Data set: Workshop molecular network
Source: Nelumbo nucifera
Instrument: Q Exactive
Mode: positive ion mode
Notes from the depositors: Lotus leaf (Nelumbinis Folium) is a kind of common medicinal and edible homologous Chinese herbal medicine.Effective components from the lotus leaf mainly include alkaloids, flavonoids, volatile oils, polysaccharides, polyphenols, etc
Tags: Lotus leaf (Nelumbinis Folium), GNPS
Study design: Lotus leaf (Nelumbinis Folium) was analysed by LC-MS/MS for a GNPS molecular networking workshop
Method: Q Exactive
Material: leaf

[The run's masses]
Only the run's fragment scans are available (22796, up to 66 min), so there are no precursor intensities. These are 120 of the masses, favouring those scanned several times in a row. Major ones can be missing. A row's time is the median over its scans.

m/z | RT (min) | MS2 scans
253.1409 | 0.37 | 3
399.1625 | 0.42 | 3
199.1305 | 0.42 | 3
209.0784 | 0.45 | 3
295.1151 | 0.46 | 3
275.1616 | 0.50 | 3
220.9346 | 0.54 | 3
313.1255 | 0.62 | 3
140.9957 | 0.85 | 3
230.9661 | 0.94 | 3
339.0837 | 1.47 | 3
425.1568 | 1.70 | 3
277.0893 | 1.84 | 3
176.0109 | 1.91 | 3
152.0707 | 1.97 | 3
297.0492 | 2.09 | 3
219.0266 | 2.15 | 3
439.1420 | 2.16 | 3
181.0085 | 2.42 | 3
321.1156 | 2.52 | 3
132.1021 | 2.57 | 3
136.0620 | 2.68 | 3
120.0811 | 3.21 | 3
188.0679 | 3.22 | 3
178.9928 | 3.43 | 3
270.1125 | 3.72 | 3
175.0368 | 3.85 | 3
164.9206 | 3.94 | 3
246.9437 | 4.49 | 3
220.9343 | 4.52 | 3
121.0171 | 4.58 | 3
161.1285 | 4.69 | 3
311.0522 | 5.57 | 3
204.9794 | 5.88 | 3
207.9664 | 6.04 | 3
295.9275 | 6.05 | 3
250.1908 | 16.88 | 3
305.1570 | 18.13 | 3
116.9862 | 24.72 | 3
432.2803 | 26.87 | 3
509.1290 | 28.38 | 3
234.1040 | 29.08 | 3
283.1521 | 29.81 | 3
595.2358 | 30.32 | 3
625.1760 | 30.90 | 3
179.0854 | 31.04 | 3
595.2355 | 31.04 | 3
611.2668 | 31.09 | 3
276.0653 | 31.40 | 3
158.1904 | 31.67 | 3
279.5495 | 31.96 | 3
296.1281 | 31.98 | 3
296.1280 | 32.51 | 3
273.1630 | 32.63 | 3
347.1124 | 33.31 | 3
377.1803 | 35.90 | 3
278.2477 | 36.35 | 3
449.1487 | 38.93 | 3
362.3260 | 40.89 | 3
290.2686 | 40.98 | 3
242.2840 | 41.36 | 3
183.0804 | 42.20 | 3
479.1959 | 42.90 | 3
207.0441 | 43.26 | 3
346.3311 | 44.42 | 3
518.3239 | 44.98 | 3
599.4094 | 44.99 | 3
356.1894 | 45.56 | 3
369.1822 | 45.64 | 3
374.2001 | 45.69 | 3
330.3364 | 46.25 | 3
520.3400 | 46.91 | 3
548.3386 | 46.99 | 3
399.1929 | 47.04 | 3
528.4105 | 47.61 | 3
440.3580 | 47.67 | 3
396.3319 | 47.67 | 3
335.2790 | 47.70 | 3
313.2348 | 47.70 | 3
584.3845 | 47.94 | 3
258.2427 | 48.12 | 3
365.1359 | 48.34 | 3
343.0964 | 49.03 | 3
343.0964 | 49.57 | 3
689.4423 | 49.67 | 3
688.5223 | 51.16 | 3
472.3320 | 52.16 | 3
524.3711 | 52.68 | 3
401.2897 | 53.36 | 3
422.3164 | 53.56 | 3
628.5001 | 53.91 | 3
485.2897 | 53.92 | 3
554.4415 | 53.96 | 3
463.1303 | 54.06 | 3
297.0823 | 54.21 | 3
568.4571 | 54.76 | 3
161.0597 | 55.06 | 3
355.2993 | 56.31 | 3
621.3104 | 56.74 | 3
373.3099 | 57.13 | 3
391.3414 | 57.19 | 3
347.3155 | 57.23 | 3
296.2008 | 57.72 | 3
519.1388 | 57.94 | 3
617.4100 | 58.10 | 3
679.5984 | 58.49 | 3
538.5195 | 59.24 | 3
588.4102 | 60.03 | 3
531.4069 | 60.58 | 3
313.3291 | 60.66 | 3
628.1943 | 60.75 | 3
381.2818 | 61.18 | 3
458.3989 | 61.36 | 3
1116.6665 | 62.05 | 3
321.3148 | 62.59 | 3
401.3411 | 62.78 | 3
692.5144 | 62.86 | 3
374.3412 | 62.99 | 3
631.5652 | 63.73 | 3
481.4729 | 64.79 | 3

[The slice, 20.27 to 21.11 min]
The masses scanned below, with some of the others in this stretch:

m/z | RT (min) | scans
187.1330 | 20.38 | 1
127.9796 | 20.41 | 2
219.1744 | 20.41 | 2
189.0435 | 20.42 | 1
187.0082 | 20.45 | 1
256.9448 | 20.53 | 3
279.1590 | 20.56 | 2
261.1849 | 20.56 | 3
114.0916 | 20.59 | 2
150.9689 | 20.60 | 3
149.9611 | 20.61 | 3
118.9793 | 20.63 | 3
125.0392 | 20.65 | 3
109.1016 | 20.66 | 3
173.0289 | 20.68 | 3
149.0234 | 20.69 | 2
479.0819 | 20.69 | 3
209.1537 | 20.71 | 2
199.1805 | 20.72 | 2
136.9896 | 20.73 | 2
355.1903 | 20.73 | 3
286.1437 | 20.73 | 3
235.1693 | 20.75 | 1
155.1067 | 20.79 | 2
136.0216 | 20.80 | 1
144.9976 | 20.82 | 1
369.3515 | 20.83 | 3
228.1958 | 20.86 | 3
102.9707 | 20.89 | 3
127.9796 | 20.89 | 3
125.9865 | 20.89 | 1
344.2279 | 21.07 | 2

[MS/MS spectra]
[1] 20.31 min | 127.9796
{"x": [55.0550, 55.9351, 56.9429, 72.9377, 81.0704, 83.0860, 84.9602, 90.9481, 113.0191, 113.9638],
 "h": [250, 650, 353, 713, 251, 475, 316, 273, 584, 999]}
Likely iron adduct ion: FeC3H6NO+.

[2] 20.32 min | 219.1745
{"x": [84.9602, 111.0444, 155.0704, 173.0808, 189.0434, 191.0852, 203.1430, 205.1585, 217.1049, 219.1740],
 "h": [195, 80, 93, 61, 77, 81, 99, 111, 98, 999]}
Composition C15H23O+; not identified further.

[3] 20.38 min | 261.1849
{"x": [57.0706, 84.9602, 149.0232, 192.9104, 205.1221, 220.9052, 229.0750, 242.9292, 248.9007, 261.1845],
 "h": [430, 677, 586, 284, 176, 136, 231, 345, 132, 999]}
Best ion formula, uncertain: C17H25O2+. This spectrum alone may not be enough to confirm it.

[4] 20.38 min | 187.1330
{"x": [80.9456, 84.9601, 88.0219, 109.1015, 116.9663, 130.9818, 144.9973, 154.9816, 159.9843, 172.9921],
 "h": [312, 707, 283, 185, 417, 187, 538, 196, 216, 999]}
Best ion formula, uncertain: C10H19O3+. This spectrum alone may not be enough to confirm it. Much of the strong signal is not assigned to this ion.

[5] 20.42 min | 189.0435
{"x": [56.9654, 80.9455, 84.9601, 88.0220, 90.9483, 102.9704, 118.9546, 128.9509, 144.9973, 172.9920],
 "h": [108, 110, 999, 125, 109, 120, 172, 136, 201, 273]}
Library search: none. No confident formula.

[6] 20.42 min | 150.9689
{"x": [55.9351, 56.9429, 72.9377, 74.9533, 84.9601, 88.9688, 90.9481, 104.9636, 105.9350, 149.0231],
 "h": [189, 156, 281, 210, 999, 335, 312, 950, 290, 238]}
Likely inorganic or metal-containing ion.

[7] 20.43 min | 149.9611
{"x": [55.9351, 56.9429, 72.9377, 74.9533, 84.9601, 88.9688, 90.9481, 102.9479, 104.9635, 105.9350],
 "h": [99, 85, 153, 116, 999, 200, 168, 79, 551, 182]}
Likely inorganic or metal-containing ion.

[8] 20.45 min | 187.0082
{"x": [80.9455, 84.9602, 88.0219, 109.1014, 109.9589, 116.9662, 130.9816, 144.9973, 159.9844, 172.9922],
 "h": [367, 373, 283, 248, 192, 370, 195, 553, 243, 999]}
Likely inorganic or metal-containing ion.

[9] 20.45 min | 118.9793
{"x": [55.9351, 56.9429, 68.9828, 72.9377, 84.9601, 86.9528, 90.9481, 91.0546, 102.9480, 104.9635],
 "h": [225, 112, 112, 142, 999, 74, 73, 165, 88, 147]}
Likely inorganic or metal-containing ion.

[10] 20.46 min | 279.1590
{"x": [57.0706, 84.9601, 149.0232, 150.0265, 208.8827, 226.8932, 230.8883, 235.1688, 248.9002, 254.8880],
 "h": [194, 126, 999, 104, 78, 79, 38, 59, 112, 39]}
C16H23O4+; most likely C16H22O4 as [M+H]+. No structure assigned. Likely class: Benzene and substituted derivatives.
Peaks:
- 57.0706: C4H9+
- 149.0232: C8H5O3+
- 235.1688: C15H23O2+
Candidates for C16H22O4 [M+H]+, with the chance of each:
- Octyl hydrogen phthalate, CCCCCCCCOC(=O)c1ccccc1C(=O)O: 11%
- Diisobutyl phthalate, CC(C)COC(=O)c1ccccc1C(=O)OCC(C)C: 8%
- MEHP, CCCCC(CC)COC(=O)c1ccccc1C(=O)O: 7%
- Dibutyl phthalate, CCCCOC(=O)c1ccccc1C(=O)OCCCC: 5%
- none of these: 69%

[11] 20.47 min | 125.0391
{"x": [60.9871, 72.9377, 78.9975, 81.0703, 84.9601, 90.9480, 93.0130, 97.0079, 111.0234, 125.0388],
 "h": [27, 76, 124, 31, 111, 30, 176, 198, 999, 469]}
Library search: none. No confident formula. Mass differences fit C2H4 to 97.0079, CH4O to 93.0130, C2H6O to 78.9975.

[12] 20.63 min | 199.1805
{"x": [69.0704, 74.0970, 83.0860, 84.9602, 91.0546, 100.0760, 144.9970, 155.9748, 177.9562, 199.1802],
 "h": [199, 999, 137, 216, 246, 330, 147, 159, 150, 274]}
Best ion formula, uncertain: C11H23N2O+. This spectrum alone may not be enough to confirm it.
Peaks:
- 69.0704: C5H9+
- 74.0970: C4H12N+
- 83.0860: C6H11+
- 91.0546: C7H7+
- 100.0760: C5H10NO+
- 199.1802: C11H23N2O+ precursor
Candidates for C11H22N2O [M+H]+, with the chance of each:
- 3-cyclohexyl-1,1-diethylurea, CCN(CC)C(=O)NC1CCCCC1: 23%
- none of these: 77%

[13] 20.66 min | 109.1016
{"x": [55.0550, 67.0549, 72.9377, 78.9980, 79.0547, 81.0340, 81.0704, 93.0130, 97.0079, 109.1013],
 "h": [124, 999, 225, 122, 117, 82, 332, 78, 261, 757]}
Best ion formula, uncertain: C8H13+.
Peaks:
- 55.0550: C4H7+
- 67.0549: C5H7+
- 79.0547: C6H7+
- 81.0704: C6H9+
- 109.1013: C8H13+ precursor

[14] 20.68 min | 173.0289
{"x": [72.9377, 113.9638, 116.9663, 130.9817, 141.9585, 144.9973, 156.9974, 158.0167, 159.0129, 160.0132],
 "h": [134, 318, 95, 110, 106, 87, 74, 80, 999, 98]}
Likely inorganic or metal-containing ion.

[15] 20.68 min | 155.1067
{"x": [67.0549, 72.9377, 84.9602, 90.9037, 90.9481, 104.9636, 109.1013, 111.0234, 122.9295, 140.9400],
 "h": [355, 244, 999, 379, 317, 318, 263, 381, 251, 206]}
C9H15O2+; most likely C9H14O2 as [M+H]+. No structure assigned. Much of the strong signal is not assigned to this ion.

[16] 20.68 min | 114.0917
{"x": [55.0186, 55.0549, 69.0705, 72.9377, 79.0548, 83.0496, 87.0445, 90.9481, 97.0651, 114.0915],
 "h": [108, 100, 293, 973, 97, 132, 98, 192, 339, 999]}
Composition C6H12NO+; not identified further.

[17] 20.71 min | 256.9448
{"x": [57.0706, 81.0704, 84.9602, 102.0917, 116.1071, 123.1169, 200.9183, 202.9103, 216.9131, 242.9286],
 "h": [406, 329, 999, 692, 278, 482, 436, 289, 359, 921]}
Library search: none. No confident formula.

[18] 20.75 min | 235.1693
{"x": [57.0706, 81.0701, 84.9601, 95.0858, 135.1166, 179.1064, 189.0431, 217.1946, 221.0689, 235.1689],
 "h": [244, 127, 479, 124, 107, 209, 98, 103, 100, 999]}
Composition C15H23O2+; not identified further.

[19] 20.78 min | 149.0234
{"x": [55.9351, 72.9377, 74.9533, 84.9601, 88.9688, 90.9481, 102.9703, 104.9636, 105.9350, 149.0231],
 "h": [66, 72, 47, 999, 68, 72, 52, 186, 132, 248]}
Likely inorganic or metal-containing ion.

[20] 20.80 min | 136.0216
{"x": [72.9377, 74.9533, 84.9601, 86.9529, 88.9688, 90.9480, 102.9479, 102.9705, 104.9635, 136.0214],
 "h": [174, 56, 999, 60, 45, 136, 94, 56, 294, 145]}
Likely inorganic or metal-containing ion.

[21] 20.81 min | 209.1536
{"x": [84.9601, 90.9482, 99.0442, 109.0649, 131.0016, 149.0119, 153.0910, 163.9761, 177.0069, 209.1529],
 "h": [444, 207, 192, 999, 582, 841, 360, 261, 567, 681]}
C13H21O2+; most likely C13H20O2 as [M+H]+. No structure assigned.
Peaks:
- 99.0442: C5H7O2+
- 109.0649: C7H9O+
- 153.0910: C9H13O2+
- 209.1529: C13H21O2+ precursor

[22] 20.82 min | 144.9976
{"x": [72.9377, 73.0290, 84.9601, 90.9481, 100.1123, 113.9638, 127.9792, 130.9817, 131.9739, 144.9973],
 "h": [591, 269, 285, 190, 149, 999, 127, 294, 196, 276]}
Likely inorganic or metal-containing ion.

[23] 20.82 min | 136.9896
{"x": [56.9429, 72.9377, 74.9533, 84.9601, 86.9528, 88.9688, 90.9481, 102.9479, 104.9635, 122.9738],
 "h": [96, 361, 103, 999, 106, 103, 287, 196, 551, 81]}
Likely inorganic or metal-containing ion.

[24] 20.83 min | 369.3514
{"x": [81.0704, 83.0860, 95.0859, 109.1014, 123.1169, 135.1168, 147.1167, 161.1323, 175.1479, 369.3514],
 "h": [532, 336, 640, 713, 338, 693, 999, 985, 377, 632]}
Composition C27H45+; not identified further. Likely class: Steroids and steroid derivatives.
Peaks:
- 81.0704: C6H9+
- 83.0860: C6H11+
- 95.0859: C7H11+
- 109.1014: C8H13+
- 123.1169: C9H15+
- 135.1168: C10H15+
- 147.1167: C11H15+
- 161.1323: C12H17+
- 175.1479: C13H19+
- 369.3514: C27H45+ precursor

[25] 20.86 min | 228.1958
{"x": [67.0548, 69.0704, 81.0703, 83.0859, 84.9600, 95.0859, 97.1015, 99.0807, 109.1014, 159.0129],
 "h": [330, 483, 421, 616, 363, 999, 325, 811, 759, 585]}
Composition C13H26NO2+; not identified further.
Peaks:
- 67.0548: C5H7+
- 69.0704: C5H9+
- 81.0703: C6H9+
- 83.0859: C6H11+
- 95.0859: C7H11+
- 97.1015: C7H13+
- 99.0807: C6H11O+
- 109.1014: C8H13+

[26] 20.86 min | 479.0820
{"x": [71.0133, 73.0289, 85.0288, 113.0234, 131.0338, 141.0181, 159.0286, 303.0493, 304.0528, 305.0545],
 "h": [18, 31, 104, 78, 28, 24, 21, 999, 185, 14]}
C21H18O13, seen as [M+H]+. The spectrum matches Quercetin-3-O-glucuronide, O=C(O)C1OC(Oc2c(-c3ccc(O)c(O)c3)oc3cc(O)cc(O)c3c2=O)C(O)C(O)C1O (MSI level 2). Isomers are not excluded. Class: Phenylpropanoids and polyketides / Flavonoids.
Peaks:
- 71.0133: C3H3O2+
- 73.0289: C3H5O2+
- 85.0288: C4H5O2+
- 113.0234: C5H5O3+
- 131.0338: C5H7O4+
- 141.0181: C6H5O4+
- 159.0286: C6H7O5+
- 303.0493: C15H11O7+

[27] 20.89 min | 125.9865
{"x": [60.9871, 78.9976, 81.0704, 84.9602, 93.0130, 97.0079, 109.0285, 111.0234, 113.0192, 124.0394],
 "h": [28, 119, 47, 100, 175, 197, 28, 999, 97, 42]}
Likely calcium adduct ion: CaC3H4NO2+.

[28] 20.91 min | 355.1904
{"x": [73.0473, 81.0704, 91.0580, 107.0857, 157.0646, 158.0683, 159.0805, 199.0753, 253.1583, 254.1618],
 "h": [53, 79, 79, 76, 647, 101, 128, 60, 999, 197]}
C22H27O4+; most likely C22H26O4 as [M+H]+. No structure assigned. Likely class: Steroids and steroid derivatives.
Peaks:
- 81.0704: C6H9+
- 107.0857: C8H11+
- 157.0646: C11H9O+
- 159.0805: C11H11O+
- 199.0753: C13H11O2+
- 253.1583: C18H21O+
Candidates for C22H26O4 [M+H]+, with the chance of each:
- CC(=O)Oc1ccc2c(c1)CCC1C2=CCC2(C)C(OC(C)=O)CCC12: 37%
- none of these: 63%

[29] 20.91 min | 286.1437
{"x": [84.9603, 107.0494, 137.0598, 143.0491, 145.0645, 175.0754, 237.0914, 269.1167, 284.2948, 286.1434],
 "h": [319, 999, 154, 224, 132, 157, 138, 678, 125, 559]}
Composition C17H20NO3+; not identified further. Likely class: Isoquinolines and derivatives.
Peaks:
- 107.0494: C7H7O+
- 137.0598: C8H9O2+
- 143.0491: C10H7O+
- 145.0645: C10H9O+
- 175.0754: C11H11O2+
- 237.0914: C16H13O2+
- 269.1167: C17H17O3+
- 286.1434: C17H20NO3+ precursor

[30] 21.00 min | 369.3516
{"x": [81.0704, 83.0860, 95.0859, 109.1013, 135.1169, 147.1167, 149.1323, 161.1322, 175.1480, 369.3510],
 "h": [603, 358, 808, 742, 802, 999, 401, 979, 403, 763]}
Composition C27H45+; not identified further. Likely class: Steroids and steroid derivatives.
Peaks:
- 81.0704: C6H9+
- 83.0860: C6H11+
- 95.0859: C7H11+
- 109.1013: C8H13+
- 135.1169: C10H15+
- 147.1167: C11H15+
- 149.1323: C11H17+
- 161.1322: C12H17+
- 175.1480: C13H19+
- 369.3510: C27H45+ precursor

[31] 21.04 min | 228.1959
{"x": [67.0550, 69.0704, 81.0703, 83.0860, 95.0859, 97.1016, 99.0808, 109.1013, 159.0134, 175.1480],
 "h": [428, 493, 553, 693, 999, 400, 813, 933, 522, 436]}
Composition C13H26NO2+; not identified further.
Peaks:
- 67.0550: C5H7+
- 69.0704: C5H9+
- 81.0703: C6H9+
- 83.0860: C6H11+
- 95.0859: C7H11+
- 97.1016: C7H13+
- 99.0808: C6H11O+
- 109.1013: C8H13+
- 175.1480: C13H19+

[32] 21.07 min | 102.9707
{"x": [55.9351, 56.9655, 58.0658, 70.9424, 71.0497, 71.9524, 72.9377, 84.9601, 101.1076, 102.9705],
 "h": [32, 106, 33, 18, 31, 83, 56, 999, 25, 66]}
Likely inorganic or metal-containing ion.

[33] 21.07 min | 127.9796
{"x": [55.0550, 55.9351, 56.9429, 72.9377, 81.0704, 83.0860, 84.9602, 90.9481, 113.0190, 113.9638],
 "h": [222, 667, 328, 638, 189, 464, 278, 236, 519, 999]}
Likely iron adduct ion: FeC3H6NO+.

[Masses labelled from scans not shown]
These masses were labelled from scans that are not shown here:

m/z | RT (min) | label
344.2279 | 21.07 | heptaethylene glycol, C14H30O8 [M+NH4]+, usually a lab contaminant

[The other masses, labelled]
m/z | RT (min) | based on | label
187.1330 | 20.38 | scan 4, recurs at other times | tentatively C10H19O3+ (the spectrum may be mixed) (perhaps background, or a peak's tail)
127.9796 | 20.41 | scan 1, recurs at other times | probably an iron adduct ion (perhaps background, or a peak's tail)
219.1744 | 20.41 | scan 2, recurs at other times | probably C15H23O+ (perhaps background, or a peak's tail)
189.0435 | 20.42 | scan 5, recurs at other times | unlabelled (perhaps background, or a peak's tail)
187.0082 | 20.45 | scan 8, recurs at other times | probably an inorganic or metal-containing ion (perhaps background, or a peak's tail)
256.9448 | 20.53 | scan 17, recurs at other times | unlabelled (perhaps background, or a peak's tail)
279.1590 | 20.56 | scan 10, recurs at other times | probably C16H22O4 [M+H]+ (perhaps background, or a peak's tail)
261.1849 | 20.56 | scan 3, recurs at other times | tentatively C17H25O2+ (perhaps background, or a peak's tail)
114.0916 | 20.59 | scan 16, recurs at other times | probably C6H12NO+ (perhaps background, or a peak's tail)
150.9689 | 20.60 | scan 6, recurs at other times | probably an inorganic or metal-containing ion (perhaps background, or a peak's tail)
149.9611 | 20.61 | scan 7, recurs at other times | probably an inorganic or metal-containing ion (perhaps background, or a peak's tail)
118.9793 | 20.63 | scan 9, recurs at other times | probably an inorganic or metal-containing ion (perhaps background, or a peak's tail)
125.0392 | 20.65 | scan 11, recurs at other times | unlabelled (perhaps background, or a peak's tail)
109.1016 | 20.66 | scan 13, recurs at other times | tentatively C8H13+ (perhaps background, or a peak's tail)
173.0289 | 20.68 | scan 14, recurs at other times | probably an inorganic or metal-containing ion (perhaps background, or a peak's tail)
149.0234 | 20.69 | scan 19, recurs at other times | probably an inorganic or metal-containing ion (perhaps background, or a peak's tail)
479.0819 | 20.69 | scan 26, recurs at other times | putatively Quercetin-3-O-glucuronide or an isomer, C21H18O13 [M+H]+ (perhaps background, or a peak's tail)
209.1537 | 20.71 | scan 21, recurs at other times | probably C13H20O2 [M+H]+ (perhaps background, or a peak's tail)
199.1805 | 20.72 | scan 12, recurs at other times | tentatively C11H23N2O+ (perhaps background, or a peak's tail)
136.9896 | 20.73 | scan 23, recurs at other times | probably an inorganic or metal-containing ion (perhaps background, or a peak's tail)
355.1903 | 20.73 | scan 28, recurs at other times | probably C22H26O4 [M+H]+ (perhaps background, or a peak's tail)
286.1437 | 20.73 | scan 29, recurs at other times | C17H20NO3+ (perhaps background, or a peak's tail)
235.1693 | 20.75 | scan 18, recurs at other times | probably C15H23O2+ (perhaps background, or a peak's tail)
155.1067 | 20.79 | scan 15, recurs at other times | probably C9H14O2 [M+H]+ (the spectrum may be mixed) (perhaps background, or a peak's tail)
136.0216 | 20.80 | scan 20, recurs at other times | probably an inorganic or metal-containing ion (perhaps background, or a peak's tail)
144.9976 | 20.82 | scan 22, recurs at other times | probably an inorganic or metal-containing ion (perhaps background, or a peak's tail)
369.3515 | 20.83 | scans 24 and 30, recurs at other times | C27H45+ (perhaps background, or a peak's tail)
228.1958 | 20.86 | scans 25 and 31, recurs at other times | C13H26NO2+ (perhaps background, or a peak's tail)
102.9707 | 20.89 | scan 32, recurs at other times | probably an inorganic or metal-containing ion (perhaps background, or a peak's tail)
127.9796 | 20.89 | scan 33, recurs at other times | probably an iron adduct ion (perhaps background, or a peak's tail)
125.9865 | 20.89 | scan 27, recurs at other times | probably a calcium adduct ion (perhaps background, or a peak's tail)